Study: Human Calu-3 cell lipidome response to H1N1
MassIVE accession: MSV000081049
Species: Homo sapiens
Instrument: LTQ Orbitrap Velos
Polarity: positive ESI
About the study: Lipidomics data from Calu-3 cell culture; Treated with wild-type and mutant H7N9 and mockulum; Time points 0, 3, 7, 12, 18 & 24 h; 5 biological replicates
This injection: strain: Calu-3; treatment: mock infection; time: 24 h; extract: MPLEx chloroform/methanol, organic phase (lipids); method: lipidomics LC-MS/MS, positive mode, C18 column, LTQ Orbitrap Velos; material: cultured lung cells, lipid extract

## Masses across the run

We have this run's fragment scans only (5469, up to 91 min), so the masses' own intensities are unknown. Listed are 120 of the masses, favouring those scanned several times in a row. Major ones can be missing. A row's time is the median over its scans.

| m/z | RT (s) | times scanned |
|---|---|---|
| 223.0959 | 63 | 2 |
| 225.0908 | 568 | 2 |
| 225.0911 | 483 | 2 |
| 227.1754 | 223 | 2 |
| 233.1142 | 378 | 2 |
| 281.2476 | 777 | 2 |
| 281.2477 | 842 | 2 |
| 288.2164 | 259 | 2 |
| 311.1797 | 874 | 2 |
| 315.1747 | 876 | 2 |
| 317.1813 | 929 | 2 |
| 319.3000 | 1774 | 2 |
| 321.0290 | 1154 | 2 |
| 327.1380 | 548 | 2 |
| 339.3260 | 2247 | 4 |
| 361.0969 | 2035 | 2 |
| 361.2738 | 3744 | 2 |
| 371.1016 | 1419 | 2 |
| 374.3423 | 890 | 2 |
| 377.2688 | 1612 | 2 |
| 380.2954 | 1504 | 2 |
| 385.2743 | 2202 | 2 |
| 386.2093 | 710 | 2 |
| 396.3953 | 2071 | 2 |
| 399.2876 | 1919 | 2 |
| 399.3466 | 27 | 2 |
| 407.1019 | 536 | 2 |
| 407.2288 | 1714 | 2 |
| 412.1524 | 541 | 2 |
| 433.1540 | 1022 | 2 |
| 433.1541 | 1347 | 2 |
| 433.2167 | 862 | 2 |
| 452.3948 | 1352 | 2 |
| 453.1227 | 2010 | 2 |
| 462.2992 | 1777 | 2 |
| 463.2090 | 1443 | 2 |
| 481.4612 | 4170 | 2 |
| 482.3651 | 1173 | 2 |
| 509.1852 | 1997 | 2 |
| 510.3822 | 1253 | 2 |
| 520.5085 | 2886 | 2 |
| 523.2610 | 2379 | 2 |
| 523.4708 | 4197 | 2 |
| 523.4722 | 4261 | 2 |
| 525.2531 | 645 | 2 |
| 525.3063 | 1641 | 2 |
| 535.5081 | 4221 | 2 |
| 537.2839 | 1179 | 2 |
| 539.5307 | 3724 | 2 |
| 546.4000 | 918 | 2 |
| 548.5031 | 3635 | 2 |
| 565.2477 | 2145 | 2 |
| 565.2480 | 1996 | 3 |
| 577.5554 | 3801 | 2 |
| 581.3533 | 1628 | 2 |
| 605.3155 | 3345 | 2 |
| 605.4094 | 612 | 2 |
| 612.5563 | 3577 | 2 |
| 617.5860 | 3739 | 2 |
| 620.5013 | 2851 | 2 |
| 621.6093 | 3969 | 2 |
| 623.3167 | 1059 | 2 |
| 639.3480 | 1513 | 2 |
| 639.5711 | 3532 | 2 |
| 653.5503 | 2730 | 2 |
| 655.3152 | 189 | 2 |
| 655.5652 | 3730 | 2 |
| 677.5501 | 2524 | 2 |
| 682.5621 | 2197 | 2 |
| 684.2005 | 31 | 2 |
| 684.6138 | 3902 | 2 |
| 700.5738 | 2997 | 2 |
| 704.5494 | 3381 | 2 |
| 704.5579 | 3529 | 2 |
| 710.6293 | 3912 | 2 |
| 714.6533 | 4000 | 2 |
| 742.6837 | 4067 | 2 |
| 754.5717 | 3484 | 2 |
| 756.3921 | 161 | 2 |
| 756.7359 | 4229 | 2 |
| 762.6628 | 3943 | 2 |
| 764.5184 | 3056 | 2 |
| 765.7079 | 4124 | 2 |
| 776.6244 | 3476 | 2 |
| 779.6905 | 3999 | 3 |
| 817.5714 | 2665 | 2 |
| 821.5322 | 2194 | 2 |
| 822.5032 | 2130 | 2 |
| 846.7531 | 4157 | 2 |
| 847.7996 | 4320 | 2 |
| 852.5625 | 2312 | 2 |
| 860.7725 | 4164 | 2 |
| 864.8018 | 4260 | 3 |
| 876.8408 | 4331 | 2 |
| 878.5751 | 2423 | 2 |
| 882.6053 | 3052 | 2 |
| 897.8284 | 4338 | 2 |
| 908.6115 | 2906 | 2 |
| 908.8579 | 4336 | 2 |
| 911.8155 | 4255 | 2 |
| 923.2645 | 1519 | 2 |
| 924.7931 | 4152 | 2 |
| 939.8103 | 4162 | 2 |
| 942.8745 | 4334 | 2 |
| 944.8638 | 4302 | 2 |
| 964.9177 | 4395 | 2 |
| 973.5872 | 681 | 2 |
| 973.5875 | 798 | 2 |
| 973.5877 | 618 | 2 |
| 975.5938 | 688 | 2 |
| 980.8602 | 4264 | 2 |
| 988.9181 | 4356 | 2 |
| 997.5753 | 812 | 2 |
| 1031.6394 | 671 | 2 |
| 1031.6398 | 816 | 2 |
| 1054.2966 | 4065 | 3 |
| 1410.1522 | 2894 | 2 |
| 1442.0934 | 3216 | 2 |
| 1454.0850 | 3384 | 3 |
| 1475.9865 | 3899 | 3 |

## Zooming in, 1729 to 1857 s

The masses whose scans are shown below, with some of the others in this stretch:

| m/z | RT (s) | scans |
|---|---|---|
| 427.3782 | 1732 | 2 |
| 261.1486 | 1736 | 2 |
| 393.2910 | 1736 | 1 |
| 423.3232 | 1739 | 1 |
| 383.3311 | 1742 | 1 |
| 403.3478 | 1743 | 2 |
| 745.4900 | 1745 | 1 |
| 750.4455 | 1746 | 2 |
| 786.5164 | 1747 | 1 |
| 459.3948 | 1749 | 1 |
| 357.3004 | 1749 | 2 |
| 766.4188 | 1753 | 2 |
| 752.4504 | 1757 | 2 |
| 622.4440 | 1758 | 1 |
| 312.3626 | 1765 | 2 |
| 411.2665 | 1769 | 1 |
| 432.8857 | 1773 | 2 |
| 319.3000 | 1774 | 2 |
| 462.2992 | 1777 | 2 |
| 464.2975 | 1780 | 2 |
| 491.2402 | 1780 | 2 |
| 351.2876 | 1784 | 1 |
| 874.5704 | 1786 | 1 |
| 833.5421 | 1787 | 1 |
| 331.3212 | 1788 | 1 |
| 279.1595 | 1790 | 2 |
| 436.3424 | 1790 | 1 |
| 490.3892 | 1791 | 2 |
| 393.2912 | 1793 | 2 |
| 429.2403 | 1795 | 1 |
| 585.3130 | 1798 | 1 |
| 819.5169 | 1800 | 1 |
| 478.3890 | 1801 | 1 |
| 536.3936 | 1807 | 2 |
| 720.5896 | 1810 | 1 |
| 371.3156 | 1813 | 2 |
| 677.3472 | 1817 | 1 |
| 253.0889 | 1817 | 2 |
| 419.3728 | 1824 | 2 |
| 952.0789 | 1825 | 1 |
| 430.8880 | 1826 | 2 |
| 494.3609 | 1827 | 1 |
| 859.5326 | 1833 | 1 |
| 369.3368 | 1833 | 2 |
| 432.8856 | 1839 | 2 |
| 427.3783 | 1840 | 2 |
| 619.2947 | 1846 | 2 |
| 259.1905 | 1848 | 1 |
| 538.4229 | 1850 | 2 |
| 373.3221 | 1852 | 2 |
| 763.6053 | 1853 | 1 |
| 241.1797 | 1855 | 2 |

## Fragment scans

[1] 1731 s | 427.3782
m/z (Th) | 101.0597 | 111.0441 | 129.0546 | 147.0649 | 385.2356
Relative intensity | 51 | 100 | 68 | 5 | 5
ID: Ion C26H51O4+, likely [M+H]+ of C26H50O4; structure open. (p = 0.99). Likely class: Fatty Acyls.
Possible structures for C26H50O4 [M+H]+ (probability):
- bis(8-methylnonyl) hexanedioate, CC(C)CCCCCCCOC(=O)CCCCC(=O)OCCCCCCCC(C)C 0.21
- didecyl hexanedioate, CCCCCCCCCCOC(=O)CCCCC(=O)OCCCCCCCCCC 0.08
- bis(5-methyl-2-propan-2-ylhexyl) hexanedioate, CC(C)CCC(COC(=O)CCCCC(=O)OCC(CCC(C)C)C(C)C)C(C)C 0.03
- other 0.68
Peak formulas, by exact mass:
- 101.0597 = C5H9O2+
- 111.0441 = C6H7O2+
- 129.0546 = C6H9O3+
- 147.0649 = C6H11O4+

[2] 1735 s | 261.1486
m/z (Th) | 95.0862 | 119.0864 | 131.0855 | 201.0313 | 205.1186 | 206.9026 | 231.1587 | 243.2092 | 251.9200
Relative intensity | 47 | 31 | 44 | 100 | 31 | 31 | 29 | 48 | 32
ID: Tentative composition C16H21O3+. This ion alone may not settle the call.

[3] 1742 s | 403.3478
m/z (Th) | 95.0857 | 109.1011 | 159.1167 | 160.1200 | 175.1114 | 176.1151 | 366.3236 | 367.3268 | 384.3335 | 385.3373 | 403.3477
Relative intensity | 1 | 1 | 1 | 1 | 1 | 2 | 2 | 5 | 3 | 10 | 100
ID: Neutral losses: H2O to 385.3373, 2 H2O to 367.3268. Small ions: 159.1167 C12H15+, 109.1011 C8H13+, 95.0857 C7H11+.

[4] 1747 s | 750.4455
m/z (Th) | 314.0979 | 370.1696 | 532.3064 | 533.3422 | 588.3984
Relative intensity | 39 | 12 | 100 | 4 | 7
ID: Ion C44H61N3NaO6+, likely [M+Na]+ of C44H61N3O6; structure open. This scan alone may not settle the call. (p = 0.80).
Possible structures for C44H61N3O6 [M+Na]+ (probability):
- CC(C)(C)c1cc(Cn2c(=O)n(Cc3cc(C(C)(C)C)c(O)c(C(C)(C)C)c3)c(=O)n(Cc3cc(C(C)(C)C)c(O)c(C(C)(C)C)c3)c2=O)ccc1O 0.17
- other 0.83
Peak formulas, by exact mass:
- 532.3064 = C33H42NO5+
- 533.3422 = C38H45O2+

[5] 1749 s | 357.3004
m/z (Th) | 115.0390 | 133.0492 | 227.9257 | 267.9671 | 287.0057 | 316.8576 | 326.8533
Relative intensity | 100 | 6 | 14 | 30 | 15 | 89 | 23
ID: Tentative composition C21H41O4+. Some main peaks are unassigned, so the spectrum may be mixed.

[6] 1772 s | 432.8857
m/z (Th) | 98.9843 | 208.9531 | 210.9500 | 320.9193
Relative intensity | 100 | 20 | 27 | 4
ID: Likely inorganic or metal-containing ion. (p = 0.80)

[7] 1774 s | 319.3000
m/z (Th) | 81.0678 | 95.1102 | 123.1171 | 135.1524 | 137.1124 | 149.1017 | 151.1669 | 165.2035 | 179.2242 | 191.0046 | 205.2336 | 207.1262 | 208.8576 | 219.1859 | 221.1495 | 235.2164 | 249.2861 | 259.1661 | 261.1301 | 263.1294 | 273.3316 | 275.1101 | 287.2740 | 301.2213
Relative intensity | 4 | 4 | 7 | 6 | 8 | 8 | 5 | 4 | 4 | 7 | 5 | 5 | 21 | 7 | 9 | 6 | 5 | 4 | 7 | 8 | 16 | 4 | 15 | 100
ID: The ion is C22H39O+. This scan alone may not settle the call. Some main peaks are unassigned, so the spectrum may be mixed.

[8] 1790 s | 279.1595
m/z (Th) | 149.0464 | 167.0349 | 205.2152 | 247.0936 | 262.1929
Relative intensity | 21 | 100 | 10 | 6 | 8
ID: Ion C16H23O4+, likely [M+H]+ of C16H22O4; structure open. (p = 0.71). Likely class: Benzene and substituted derivatives. This scan alone may not settle the call.
Possible structures for C16H22O4 [M+H]+ (probability):
- Dibutyl phthalate, CCCCOC(=O)c1ccccc1C(=O)OCCCC 0.22
- Diisobutyl phthalate, CC(C)COC(=O)c1ccccc1C(=O)OCC(C)C 0.06
- Octyl hydrogen phthalate, CCCCCCCCOC(=O)c1ccccc1C(=O)O 0.04
- other 0.68
Peak formulas, by exact mass:
- 167.0349 = C8H7O4+

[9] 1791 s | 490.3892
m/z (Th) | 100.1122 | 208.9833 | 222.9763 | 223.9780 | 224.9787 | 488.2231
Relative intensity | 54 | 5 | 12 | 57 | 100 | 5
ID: Tentative composition C30H52NO4+. This scan alone may not settle the call. Some main peaks are unassigned, so the spectrum may be mixed.

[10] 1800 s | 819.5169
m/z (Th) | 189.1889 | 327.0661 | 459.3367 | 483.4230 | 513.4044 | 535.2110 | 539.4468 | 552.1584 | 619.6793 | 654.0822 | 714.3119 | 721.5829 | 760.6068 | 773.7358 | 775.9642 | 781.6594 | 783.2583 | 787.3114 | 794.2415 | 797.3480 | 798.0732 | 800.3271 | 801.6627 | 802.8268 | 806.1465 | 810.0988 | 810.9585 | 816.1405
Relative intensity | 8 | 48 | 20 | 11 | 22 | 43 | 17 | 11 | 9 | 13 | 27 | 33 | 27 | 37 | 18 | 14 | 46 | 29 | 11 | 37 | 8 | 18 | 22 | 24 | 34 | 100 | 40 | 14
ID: Tentative composition C46H76O10P+.

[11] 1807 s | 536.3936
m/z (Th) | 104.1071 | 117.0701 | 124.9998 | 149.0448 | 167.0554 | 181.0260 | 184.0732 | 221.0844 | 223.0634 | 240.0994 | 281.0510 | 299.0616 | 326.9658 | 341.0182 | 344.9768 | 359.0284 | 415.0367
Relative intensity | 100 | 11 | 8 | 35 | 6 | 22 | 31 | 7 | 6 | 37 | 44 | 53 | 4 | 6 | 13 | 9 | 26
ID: Small ions: 117.0701 C9H9+, 104.1071 C5H14NO+. Possible markers: 104.1071 (choline).

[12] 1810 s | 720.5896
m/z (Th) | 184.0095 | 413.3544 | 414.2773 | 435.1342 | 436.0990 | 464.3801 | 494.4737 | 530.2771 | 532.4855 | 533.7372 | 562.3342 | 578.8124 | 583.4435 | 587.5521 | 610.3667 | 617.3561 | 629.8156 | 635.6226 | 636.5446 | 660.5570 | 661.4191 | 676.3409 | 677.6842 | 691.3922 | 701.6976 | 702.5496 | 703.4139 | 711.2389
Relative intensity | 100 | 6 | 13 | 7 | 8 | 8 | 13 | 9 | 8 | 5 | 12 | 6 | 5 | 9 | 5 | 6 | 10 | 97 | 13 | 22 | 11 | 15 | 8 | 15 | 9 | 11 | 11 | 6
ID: Tentative composition C40H83NO7P+. This scan alone may not settle the call.

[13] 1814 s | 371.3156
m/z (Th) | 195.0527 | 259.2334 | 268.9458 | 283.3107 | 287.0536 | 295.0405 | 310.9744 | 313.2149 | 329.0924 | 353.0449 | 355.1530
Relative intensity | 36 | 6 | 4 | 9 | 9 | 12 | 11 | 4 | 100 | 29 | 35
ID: The ion is C22H43O4+. This scan alone may not settle the call. Some main peaks are unassigned, so the spectrum may be mixed.

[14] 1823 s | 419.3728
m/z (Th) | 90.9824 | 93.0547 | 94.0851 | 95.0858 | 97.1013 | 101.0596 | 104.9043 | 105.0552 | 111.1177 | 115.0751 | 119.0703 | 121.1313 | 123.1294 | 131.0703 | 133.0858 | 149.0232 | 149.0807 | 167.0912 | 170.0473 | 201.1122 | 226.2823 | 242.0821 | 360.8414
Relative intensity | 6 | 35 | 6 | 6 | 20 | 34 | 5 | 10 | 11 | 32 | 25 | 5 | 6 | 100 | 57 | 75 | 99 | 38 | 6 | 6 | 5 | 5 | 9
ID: Ion C24H51O5+, likely [M+H]+ of C24H50O5; structure open. (p = 0.92). Likely class: Glycerolipids.
Possible structures for C24H50O5 [M+H]+ (probability):
- CC(C)CCCCCCCCCCCCCCCOCC(O)COCC(O)CO 0.17
- CCCCCCC(C)CCCCCCCCCCOCC(O)COCC(O)CO 0.10
- 3-(2-hydroxy-3-octadecoxypropoxy)propane-1,2-diol, CCCCCCCCCCCCCCCCCCOCC(O)COCC(O)CO 0.08
- other 0.65
Peak formulas, by exact mass:
- 93.0547 = C3H9O3+
- 95.0858 = C7H11+
- 97.1013 = C7H13+
- 101.0596 = C5H9O2+
- 105.0552 = C4H9O3+
- 111.1177 = C8H15+
- 115.0751 = C6H11O2+
- 119.0703 = C5H11O3+
- 131.0703 = C6H11O3+
- 149.0807 = C6H13O4+
- 167.0912 = C6H15O5+

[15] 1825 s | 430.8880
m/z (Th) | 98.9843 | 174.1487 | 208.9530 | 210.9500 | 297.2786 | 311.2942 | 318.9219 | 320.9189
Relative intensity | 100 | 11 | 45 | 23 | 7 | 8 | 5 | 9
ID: Likely inorganic or metal-containing ion. (p = 0.80)

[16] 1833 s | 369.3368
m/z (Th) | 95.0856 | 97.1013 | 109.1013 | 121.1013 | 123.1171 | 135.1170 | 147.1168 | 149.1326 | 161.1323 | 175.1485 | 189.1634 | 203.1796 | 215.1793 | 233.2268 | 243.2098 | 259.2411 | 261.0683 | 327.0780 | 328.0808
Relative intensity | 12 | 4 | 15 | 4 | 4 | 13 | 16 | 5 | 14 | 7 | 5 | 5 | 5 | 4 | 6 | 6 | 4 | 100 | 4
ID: Small ions: 161.1323 C12H17+, 149.1326 C11H17+, 147.1168 C11H15+, 135.1170 C10H15+, 109.1013 C8H13+, 95.0856 C7H11+.

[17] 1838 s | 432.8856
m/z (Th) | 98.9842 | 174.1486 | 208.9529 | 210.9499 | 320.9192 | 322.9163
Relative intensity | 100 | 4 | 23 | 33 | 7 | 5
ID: Likely inorganic or metal-containing ion. (p = 0.80)

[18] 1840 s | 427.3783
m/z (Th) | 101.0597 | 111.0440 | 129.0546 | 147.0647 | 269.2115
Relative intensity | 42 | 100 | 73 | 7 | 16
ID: Ion C26H51O4+, likely [M+H]+ of C26H50O4; structure open. (p = 0.99). Likely class: Fatty Acyls.
Possible structures for C26H50O4 [M+H]+ (probability):
- bis(8-methylnonyl) hexanedioate, CC(C)CCCCCCCOC(=O)CCCCC(=O)OCCCCCCCC(C)C 0.21
- didecyl hexanedioate, CCCCCCCCCCOC(=O)CCCCC(=O)OCCCCCCCCCC 0.08
- bis(5-methyl-2-propan-2-ylhexyl) hexanedioate, CC(C)CCC(COC(=O)CCCCC(=O)OCC(CCC(C)C)C(C)C)C(C)C 0.03
- other 0.68
Peak formulas, by exact mass:
- 101.0597 = C5H9O2+
- 111.0440 = C6H7O2+
- 129.0546 = C6H9O3+
- 147.0647 = C6H11O4+
- 269.2115 = C16H29O3+

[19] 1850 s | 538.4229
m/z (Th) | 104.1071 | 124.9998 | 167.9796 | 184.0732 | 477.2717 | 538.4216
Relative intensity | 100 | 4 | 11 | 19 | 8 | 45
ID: Ion C28H61NO6P+, likely [M+H]+ of C28H60NO6P; structure open. (p = 0.98).
Peak formulas, by exact mass:
- 104.1071 = C5H14NO+
- 124.9998 = C2H6O4P+
- 184.0732 = C5H15NO4P+
- 538.4216 = precursor

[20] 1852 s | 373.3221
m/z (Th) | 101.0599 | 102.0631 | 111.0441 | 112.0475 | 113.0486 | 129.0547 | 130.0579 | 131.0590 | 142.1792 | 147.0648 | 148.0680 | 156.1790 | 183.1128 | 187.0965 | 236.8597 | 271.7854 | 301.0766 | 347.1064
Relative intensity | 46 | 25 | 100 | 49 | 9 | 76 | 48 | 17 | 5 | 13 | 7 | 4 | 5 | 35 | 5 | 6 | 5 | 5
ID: Small ions: 129.0547 C6H9O3+, 111.0441 C6H7O2+, 101.0599 C5H9O2+.

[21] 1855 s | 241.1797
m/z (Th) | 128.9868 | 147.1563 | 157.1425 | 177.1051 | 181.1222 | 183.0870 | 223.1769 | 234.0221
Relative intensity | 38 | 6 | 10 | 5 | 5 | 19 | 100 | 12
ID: Tentative composition C14H25O3+. This scan alone may not settle the call. Some main peaks are unassigned, so the spectrum may be mixed.

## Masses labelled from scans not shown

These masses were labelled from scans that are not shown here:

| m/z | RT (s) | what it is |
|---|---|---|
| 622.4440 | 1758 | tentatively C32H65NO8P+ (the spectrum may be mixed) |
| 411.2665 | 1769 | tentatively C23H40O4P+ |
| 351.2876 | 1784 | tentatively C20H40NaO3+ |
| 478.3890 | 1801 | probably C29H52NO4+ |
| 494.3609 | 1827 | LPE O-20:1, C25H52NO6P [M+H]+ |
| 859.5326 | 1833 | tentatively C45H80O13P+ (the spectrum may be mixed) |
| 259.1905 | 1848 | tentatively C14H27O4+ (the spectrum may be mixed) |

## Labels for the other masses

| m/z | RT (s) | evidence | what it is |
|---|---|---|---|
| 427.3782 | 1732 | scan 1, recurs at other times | probably C26H50O4 [M+H]+ (perhaps background, or a peak's tail) |
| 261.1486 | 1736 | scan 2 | tentatively C16H21O3+ |
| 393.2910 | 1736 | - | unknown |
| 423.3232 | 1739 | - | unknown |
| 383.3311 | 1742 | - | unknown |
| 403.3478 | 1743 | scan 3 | unknown |
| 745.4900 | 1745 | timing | probably [M+NH4]+ of the molecule that gives 750.4455 (C44H61N3O6) |
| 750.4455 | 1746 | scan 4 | probably C44H61N3O6 [M+Na]+ |
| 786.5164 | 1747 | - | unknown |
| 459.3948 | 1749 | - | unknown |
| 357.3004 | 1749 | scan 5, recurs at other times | tentatively C21H41O4+ (the spectrum may be mixed) (perhaps background, or a peak's tail) |
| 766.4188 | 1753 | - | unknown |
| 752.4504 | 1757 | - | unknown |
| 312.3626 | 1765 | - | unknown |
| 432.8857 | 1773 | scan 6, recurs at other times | probably an inorganic or metal-containing ion (perhaps background, or a peak's tail) |
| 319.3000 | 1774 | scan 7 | probably C22H39O+ (the spectrum may be mixed) |
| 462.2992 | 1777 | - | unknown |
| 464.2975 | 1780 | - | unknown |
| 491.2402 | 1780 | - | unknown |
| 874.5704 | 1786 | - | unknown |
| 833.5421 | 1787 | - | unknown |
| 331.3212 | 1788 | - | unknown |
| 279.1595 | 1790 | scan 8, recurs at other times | probably C16H22O4 [M+H]+ (perhaps background, or a peak's tail) |
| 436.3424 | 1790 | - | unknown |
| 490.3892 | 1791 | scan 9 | tentatively C30H52NO4+ (the spectrum may be mixed) |
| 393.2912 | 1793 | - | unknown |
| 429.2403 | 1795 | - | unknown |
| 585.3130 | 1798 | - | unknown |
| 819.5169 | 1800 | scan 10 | tentatively C46H76O10P+ |
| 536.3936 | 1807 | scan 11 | unknown |
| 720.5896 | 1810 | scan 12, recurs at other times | tentatively C40H83NO7P+ (perhaps background, or a peak's tail) |
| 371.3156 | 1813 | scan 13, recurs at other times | probably C22H43O4+ (the spectrum may be mixed) (perhaps background, or a peak's tail) |
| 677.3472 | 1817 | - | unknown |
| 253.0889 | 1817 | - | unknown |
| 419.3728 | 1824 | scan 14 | probably C24H50O5 [M+H]+ |
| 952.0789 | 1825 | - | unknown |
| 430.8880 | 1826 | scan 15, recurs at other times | probably an inorganic or metal-containing ion (perhaps background, or a peak's tail) |
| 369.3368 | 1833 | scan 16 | unknown |
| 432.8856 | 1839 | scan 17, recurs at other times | probably an inorganic or metal-containing ion (perhaps background, or a peak's tail) |
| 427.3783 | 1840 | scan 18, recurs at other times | probably C26H50O4 [M+H]+ (perhaps background, or a peak's tail) |
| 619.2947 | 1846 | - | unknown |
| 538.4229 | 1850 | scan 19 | probably C28H60NO6P [M+H]+ |
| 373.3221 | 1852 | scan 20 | unknown |
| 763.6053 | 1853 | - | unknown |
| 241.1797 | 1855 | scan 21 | tentatively C14H25O3+ (the spectrum may be mixed) |

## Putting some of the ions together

- At 1746 s, 2 masses probably come from one molecule, C44H61N3O6: 750.4455 [M+Na]+ and 745.4900 [M+NH4]+.